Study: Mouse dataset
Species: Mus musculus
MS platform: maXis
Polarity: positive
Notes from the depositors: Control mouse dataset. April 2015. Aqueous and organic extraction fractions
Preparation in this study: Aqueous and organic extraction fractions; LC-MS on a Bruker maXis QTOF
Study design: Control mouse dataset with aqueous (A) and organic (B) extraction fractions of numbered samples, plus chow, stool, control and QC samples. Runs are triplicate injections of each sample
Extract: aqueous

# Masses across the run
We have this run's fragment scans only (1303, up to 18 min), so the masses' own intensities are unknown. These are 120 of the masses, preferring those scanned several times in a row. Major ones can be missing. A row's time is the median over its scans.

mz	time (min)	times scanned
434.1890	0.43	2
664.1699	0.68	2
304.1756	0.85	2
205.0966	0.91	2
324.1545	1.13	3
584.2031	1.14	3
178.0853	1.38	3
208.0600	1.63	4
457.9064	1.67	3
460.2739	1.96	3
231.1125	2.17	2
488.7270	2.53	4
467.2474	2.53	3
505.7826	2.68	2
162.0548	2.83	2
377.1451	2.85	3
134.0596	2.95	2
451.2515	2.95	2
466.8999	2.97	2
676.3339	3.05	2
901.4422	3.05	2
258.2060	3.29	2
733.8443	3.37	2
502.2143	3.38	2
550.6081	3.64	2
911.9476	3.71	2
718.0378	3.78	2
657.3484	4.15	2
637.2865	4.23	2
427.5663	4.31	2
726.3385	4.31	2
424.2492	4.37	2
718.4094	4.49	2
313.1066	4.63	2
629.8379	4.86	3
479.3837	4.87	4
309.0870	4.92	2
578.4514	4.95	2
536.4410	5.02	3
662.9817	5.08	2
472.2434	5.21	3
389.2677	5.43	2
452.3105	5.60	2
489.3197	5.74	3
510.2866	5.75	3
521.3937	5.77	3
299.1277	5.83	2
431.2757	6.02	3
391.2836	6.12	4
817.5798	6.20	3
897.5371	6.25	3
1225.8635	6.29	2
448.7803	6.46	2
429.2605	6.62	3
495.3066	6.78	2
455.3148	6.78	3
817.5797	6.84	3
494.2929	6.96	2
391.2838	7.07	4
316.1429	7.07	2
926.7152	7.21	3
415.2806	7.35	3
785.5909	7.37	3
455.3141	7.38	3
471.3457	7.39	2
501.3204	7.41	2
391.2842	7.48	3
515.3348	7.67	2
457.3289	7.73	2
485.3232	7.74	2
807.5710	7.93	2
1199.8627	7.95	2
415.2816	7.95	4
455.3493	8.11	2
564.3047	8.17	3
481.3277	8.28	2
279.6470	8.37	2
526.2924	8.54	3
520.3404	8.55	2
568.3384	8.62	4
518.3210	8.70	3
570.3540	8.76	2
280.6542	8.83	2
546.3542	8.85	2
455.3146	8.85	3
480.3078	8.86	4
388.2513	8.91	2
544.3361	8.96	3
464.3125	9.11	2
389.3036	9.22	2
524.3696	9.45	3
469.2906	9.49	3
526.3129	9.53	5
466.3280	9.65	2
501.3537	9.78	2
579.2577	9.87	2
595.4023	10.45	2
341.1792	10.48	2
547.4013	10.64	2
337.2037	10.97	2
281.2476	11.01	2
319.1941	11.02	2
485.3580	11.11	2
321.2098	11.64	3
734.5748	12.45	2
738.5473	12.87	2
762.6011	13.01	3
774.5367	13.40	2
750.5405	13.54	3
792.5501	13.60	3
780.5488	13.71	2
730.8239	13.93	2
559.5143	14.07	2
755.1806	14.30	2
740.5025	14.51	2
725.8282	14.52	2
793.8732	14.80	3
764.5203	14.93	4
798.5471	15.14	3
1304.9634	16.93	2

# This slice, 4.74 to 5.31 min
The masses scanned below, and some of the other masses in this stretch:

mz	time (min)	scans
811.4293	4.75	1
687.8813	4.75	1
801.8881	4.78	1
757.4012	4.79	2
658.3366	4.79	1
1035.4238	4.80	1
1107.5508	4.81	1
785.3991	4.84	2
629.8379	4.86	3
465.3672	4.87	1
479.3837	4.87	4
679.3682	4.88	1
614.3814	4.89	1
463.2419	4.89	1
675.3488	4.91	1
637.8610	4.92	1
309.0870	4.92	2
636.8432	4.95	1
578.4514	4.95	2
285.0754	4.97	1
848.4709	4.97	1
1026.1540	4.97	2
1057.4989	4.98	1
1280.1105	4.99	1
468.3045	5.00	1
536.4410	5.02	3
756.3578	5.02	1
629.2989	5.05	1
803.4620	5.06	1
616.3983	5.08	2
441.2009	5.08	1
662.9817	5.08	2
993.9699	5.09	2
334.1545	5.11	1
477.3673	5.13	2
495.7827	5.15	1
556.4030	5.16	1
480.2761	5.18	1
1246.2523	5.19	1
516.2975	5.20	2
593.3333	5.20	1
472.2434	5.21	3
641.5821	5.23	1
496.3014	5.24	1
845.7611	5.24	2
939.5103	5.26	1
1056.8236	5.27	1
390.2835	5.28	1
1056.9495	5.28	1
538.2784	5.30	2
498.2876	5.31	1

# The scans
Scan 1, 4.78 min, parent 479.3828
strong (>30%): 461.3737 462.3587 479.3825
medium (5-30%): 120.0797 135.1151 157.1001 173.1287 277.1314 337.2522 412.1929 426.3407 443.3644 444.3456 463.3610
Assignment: Best ion formula, uncertain: C28H51N2O4+. Estimated probability 0.80.
Fragment ions: 479.3825: C28H51N2O4+ (precursor); 462.3587: C28H48NO4+; 461.3737: C28H49N2O3+; 444.3456: C28H46NO3+; 173.1287: C8H17N2O2+; 157.1001: C12H13+; 135.1151: C10H15+; 120.0797: C8H10N+

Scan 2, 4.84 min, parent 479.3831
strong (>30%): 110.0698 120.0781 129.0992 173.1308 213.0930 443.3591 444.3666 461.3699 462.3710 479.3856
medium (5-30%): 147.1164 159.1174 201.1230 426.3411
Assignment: [M+H]+ of C28H50N2O4; a weak lead is Putrescine-CA, CC(CCC(=O)NCCCCN)C1CCC2C3C(O)CC4CC(O)CCC4(C)C3CC(O)C12C or something close to it.

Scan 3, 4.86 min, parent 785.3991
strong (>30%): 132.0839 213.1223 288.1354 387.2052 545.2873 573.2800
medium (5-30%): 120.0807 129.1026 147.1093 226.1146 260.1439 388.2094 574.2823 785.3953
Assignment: Small ions: 120.0807 C8H10N+. Possible markers: 120.0807 (phenylalanine immonium). No formula scored well. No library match.

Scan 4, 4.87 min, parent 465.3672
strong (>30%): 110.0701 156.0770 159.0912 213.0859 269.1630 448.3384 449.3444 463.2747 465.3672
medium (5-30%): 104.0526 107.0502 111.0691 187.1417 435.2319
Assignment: Best ion formula, uncertain: C27H49N2O4+. This scan alone may not settle the call.

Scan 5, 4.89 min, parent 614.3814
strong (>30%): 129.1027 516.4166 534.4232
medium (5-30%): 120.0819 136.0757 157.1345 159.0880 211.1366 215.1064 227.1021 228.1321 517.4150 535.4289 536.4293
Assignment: Losses from the precursor: SO3 to 534.4232. Small ions: 136.0757 C8H10NO+. No formula scored well. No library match.

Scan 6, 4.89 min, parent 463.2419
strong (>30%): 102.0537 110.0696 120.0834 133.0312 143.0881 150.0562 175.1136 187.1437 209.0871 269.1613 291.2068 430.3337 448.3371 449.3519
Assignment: Small ions: 102.0537 C4H8NO2+. No formula scored well. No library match.

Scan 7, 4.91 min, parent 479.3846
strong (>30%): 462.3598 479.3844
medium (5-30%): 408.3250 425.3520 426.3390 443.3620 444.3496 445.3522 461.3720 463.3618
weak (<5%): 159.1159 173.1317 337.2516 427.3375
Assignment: Ion C28H51N2O4+, likely [M+H]+ of C28H50N2O4; structure open.

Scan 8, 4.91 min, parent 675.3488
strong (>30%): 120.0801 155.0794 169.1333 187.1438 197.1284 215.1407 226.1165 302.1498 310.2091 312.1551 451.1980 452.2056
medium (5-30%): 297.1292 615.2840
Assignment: Small ions: 120.0801 C8H10N+. Possible markers: 120.0801 (phenylalanine immonium). No formula scored well. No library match.

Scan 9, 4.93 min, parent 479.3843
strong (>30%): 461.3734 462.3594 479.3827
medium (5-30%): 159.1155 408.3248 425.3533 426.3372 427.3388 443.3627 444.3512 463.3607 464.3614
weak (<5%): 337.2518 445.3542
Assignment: Ion C28H51N2O4+, likely [M+H]+ of C28H50N2O4; structure open. Estimated probability 0.97.
Fragment ions: 479.3827: C28H51N2O4+ (precursor); 461.3734: C28H49N2O3+; 443.3627: C28H47N2O2+; 426.3372: C28H44NO2+; 425.3533: C28H45N2O+; 408.3248: C28H42NO+; 159.1155: C12H15+
Chance of each structure for C28H50N2O4 [M+H]+: CC(CCC(=O)NCCCCN)C1CCC2C3C(O)C(O)C4CC(O)CCC4(C)C3CCC12C (in silico) (18%); none of these (82%)

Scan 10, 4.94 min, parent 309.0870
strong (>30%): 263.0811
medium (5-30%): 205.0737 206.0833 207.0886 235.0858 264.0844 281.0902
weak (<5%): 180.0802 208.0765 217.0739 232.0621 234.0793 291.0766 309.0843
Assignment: [M+H]+ of C17H12N2O4, probably Flazin, O=C(O)c1cc2c([nH]c3ccccc32)c(-c2ccc(CO)o2)n1. Estimated probability 0.81. Class: Harmala alkaloids.
Fragment ions: 309.0843: C17H13N2O4+ (precursor); 281.0902: C16H13N2O3+; 263.0811: C16H11N2O2+; 235.0858: C15H11N2O+; 217.0739: C15H9N2+; 206.0833: C14H10N2+•; 205.0737: C14H9N2+
Chance of each structure for C17H12N2O4 [M+H]+: Flazin, O=C(O)c1cc2c([nH]c3ccccc32)c(-c2ccc(CO)o2)n1 (81%); none of these (19%)

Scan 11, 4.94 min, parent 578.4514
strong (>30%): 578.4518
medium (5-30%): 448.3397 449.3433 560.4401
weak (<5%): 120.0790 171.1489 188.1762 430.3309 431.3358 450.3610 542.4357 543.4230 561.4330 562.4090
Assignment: Tentatively CC(=O)NCCCCNCCCNC(=O)CCC(C)C1CCC2C3C(O)C(O)C4CC(O)CCC4(C)C3CCC12C (C33H59N3O5, [M+H]+). Estimated probability 0.55. Class: Steroids and steroid derivatives.
Fragment ions: 578.4518: C33H60N3O5+ (precursor); 560.4401: C33H58N3O4+; 448.3397: C27H46NO4+; 430.3309: C27H44NO3+; 171.1489: C9H19N2O+; 120.0790: C8H10N+
Chance of each structure for C33H59N3O5 [M+H]+: CC(=O)NCCCCNCCCNC(=O)CCC(C)C1CCC2C3C(O)C(O)C4CC(O)CCC4(C)C3CCC12C (55%); N-acetyl-spermidine-CA, CC(=O)NCCCCNCCCNC(=O)CCC(C)C1CCC2C3C(O)CC4CC(O)CCC4(C)C3CC(O)C12C (5%); CC(=O)NCCCNCCCCNC(=O)CCC(C)C1CCC2C3C(O)CC4CC(O)CCC4(C)C3CC(O)C12C (in silico) (3%); none of these (37%)

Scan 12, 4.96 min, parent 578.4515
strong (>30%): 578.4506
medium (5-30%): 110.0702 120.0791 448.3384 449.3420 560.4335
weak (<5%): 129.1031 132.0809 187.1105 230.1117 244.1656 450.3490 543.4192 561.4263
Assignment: Tentatively CC(=O)NCCCCNCCCNC(=O)CCC(C)C1CCC2C3C(O)C(O)C4CC(O)CCC4(C)C3CCC12C (C33H59N3O5, [M+H]+). This scan alone may not settle the call. Estimated probability 0.54.
Fragment ions: 578.4506: C33H60N3O5+ (precursor); 561.4263: C33H57N2O5+; 450.3490: C31H46O2+•; 448.3384: C27H46NO4+; 230.1117: C9H16N3O4+; 187.1105: C13H15O+; 132.0809: C9H10N+; 120.0791: C8H10N+; 110.0702: C5H8N3+
Chance of each structure for C33H59N3O5 [M+H]+: CC(=O)NCCCCNCCCNC(=O)CCC(C)C1CCC2C3C(O)C(O)C4CC(O)CCC4(C)C3CCC12C (54%); N-acetyl-spermidine-CA, CC(=O)NCCCCNCCCNC(=O)CCC(C)C1CCC2C3C(O)CC4CC(O)CCC4(C)C3CC(O)C12C (4%); CC(=O)NCCCNCCCCNC(=O)CCC(C)C1CCC2C3C(O)CC4CC(O)CCC4(C)C3CC(O)C12C (in silico) (3%); none of these (39%)

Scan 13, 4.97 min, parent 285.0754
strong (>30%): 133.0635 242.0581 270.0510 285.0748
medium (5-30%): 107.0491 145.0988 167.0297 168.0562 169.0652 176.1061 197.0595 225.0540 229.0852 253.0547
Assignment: Likely Glycitein, COc1cc2c(=O)c(-c3ccc(O)cc3)coc2cc1O or a close isomer (C16H12O5, [M+H]+). Estimated probability 0.83.
Fragment ions: 285.0748: C16H13O5+ (precursor); 270.0510: C15H10O5+•; 229.0852: C14H13O3+; 225.0540: C14H9O3+; 197.0595: C13H9O2+; 169.0652: C12H9O+; 168.0562: C12H8O+•; 133.0635: C9H9O+; 107.0491: C7H7O+
Chance of each structure for C16H12O5 [M+H]+: Glycitein, COc1cc2c(=O)c(-c3ccc(O)cc3)coc2cc1O (48%); none of these (52%)

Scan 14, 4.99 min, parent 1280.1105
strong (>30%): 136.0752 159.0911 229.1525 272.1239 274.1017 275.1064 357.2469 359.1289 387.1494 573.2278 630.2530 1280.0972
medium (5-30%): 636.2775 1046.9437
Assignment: No formula scored well. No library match.

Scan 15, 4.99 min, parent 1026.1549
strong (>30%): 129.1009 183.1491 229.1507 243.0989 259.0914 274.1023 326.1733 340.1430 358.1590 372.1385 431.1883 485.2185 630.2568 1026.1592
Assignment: No formula scored well. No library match.

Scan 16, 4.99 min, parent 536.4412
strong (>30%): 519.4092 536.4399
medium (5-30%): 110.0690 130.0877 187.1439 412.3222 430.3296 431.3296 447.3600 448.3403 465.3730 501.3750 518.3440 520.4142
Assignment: Best ion formula, uncertain: C31H58N3O4+.

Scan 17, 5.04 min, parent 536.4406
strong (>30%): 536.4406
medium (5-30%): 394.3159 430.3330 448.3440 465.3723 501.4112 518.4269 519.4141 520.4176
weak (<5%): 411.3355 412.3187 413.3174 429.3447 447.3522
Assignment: Ion C31H58N3O4+, likely [M+H]+ of C31H57N3O4; structure open.

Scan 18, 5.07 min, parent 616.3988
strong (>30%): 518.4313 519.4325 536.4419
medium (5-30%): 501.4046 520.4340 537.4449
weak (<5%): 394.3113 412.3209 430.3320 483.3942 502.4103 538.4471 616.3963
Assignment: Ion C31H58N3O7S+, likely [M+H]+ of C31H57N3O7S; structure open. Estimated probability 0.87.
Fragment ions: 616.3963: C31H58N3O7S+ (precursor); 536.4419: C31H58N3O4+; 518.4313: C31H56N3O3+; 501.4046: C28H57N2O3S+
Chance of each structure for C31H57N3O7S [M+H]+: CC(CCC(=O)NCCCCNCCCN)C1CCC2C3C(O)CC4CC(OS(=O)(=O)O)CCC4(C)C3CC(O)C12C (in silico) (7%); CC(CCC(=O)NCCCNCCCCN)C1CCC2C3C(O)CC4CC(OS(=O)(=O)O)CCC4(C)C3CC(O)C12C (in silico) (7%); none of these (86%)

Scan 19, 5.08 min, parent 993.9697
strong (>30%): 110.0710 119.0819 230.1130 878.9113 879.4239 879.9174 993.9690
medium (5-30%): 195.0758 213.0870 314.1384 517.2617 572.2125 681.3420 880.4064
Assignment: No formula scored well. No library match.

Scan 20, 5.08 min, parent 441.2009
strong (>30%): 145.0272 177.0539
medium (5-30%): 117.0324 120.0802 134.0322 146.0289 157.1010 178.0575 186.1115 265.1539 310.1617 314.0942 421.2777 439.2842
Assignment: Tentatively Diferuloyl putrescine, COc1cc(C=CC(=O)NCCCCNC(=O)C=Cc2ccc(O)c(OC)c2)ccc1O (C24H28N2O6, [M+H]+). Estimated probability 0.55.
Fragment ions: 310.1617: C16H24NO5+; 265.1539: C14H21N2O3+; 186.1115: C9H16NO3+; 177.0539: C10H9O3+; 157.1010: C12H13+; 145.0272: C9H5O2+; 120.0802: C8H10N+; 117.0324: C8H5O+
Chance of each structure for C24H28N2O6 [M+H]+: Diferuloyl putrescine, COc1cc(C=CC(=O)NCCCCNC(=O)C=Cc2ccc(O)c(OC)c2)ccc1O (55%); COc1cc(C=CC(=O)N(CCCCN)C(=O)C=Cc2ccc(O)c(OC)c2)ccc1O (13%); COc1cc(C=CC(=O)C(N)CCC(N)C(=O)C=Cc2ccc(O)c(OC)c2)ccc1O (3%); COc1cc(C=CC(=O)NCCC(O)CCNC(=O)C=Cc2ccc(O)cc2)ccc1O (3%); none of these (26%)

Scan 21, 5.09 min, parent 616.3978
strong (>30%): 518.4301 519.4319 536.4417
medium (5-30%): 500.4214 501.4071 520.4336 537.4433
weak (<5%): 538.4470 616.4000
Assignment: Ion C31H58N3O7S+, likely [M+H]+ of C31H57N3O7S; structure open. Estimated probability 0.87. Class: Steroids and steroid derivatives.
Fragment ions: 616.4000: C31H58N3O7S+ (precursor); 536.4417: C31H58N3O4+; 518.4301: C31H56N3O3+; 501.4071: C28H57N2O3S+; 500.4214: C28H58N3O2S+
Chance of each structure for C31H57N3O7S [M+H]+: CC(CCC(=O)NCCCCNCCCN)C1CCC2C3C(O)CC4CC(OS(=O)(=O)O)CCC4(C)C3CC(O)C12C (in silico) (7%); CC(CCC(=O)NCCCNCCCCN)C1CCC2C3C(O)CC4CC(OS(=O)(=O)O)CCC4(C)C3CC(O)C12C (in silico) (7%); none of these (86%)

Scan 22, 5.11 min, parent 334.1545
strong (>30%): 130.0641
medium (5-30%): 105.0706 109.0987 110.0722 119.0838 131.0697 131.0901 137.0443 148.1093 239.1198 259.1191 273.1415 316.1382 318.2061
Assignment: Best ion formula, uncertain: C20H20N3O2+. Estimated probability 0.54.
Fragment ions: 130.0641: C9H8N+; 119.0838: C9H11+

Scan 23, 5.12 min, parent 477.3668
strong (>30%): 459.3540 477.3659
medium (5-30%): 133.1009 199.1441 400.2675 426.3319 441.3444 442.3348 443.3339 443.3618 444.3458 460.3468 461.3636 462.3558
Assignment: Ion formula C28H49N2O4+; adduct and structure open. This scan alone may not settle the call.

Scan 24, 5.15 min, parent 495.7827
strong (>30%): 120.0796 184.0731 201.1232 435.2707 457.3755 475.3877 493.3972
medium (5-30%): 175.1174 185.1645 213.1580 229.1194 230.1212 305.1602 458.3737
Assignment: No formula scored well. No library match.

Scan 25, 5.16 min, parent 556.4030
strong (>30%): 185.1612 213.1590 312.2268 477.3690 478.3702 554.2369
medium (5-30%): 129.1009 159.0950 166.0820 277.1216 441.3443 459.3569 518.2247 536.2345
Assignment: No formula scored well. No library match.

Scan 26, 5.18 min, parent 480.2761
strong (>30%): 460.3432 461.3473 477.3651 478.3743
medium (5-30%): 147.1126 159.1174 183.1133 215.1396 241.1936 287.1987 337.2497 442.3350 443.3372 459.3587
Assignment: Ion formula C26H42NO5S+; adduct and structure open. This scan alone may not settle the call. Much of the strong signal is not assigned to this ion.

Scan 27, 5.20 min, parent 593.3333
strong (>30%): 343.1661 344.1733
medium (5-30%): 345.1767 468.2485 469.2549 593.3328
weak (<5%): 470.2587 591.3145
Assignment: Ion C33H45N4O6+, likely [M+H]+ of C33H44N4O6; structure open. Estimated probability 0.73. Class: Tetrapyrroles and derivatives.
Fragment ions: 593.3328: C33H45N4O6+ (precursor); 469.2549: C28H37O6+; 344.1733: C22H22N3O+
Chance of each structure for C33H44N4O6 [M+H]+: CCC1=C(C)C(Cc2[nH]c(C=C3N=C(CC4NC(=O)C(C)C4CC)C(C)=C3CCC(=O)O)c(CCC(=O)O)c2C)NC1=O (in silico) (16%); none of these (84%)

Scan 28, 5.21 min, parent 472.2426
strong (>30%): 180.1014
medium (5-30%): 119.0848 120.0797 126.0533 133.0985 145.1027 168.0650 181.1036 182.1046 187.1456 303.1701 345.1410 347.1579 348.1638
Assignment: Small ions: 120.0797 C8H10N+, 119.0848 C9H11+. No formula scored well. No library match.

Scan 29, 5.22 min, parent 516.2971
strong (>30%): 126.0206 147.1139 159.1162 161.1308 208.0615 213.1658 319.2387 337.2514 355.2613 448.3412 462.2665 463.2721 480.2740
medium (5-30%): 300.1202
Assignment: Ion C26H46NO7S+, likely [M+H]+ of C26H45NO7S; structure open. Estimated probability 0.94.
Fragment ions: 480.2740: C26H42NO5S+; 462.2665: C26H40NO4S+; 355.2613: C24H35O2+; 337.2514: C24H33O+; 319.2387: C24H31+; 213.1658: C13H25S+; 208.0615: C7H14NO4S+; 161.1308: C12H17+; 159.1162: C12H15+; 126.0206: C2H8NO3S+

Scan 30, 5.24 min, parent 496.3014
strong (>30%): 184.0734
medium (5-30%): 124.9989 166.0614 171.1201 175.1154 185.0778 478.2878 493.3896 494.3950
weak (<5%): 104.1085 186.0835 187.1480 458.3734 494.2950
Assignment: Tentatively the lipid PC 15:0 (C23H46NO8P, [M+H]+). Estimated probability 0.68.
Fragment ions: 478.2878: C23H45NO7P+; 187.1480: C14H19+; 166.0614: C5H13NO3P+; 124.9989: C2H6O4P+

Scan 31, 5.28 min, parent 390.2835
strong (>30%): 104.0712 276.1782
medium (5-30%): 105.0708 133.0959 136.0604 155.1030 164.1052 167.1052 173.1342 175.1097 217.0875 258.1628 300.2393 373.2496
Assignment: Small ions: 133.0959 C5H13N2O2+, 104.0712 C4H10NO2+. Ranked ion formulas (unconfirmed): C20H40NO6+, score 0.27. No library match.

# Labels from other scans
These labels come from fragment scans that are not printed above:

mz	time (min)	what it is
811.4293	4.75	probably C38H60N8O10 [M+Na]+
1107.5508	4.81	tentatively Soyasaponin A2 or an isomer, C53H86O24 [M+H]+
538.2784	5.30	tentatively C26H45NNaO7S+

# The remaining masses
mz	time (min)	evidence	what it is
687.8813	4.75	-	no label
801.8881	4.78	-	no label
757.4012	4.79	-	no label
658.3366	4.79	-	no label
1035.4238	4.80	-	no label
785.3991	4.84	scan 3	no label
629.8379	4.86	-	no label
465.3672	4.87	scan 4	tentatively C27H49N2O4+
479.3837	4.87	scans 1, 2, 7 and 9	tentatively Putrescine-CA or an isomer, C28H50N2O4 [M+H]+
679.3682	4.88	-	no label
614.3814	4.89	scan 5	no label
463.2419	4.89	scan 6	no label
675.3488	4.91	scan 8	no label
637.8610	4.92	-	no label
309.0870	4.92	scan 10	likely Flazin, C17H12N2O4 [M+H]+
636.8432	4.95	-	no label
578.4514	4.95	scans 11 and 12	tentatively CC(=O)NCCCCNCCCNC(=O)CCC(C)C1CCC2C3C(O)C(O)C4CC(O)CCC4(C)C3CCC12C, C33H59N3O5 [M+H]+
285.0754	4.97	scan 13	likely Glycitein or an isomer, C16H12O5 [M+H]+
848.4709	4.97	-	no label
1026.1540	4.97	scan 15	no label
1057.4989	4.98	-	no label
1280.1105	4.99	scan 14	no label
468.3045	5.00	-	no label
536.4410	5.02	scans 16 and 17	probably C31H57N3O4 [M+H]+
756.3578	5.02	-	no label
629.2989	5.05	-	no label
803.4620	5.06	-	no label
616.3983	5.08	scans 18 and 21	probably C31H57N3O7S [M+H]+
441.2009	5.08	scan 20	tentatively Diferuloyl putrescine, C24H28N2O6 [M+H]+
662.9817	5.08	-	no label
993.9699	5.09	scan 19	no label
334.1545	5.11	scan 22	tentatively C20H20N3O2+
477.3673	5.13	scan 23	probably C28H49N2O4+
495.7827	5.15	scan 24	no label
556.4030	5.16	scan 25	no label
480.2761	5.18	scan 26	probably C26H42NO5S+ (the spectrum may be mixed)
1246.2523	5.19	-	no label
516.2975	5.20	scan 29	probably C26H45NO7S [M+H]+
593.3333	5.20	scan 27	probably C33H44N4O6 [M+H]+
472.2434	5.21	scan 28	no label
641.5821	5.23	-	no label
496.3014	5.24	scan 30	tentatively PC 15:0, C23H46NO8P [M+H]+
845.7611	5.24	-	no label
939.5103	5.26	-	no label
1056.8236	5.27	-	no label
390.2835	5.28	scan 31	no label
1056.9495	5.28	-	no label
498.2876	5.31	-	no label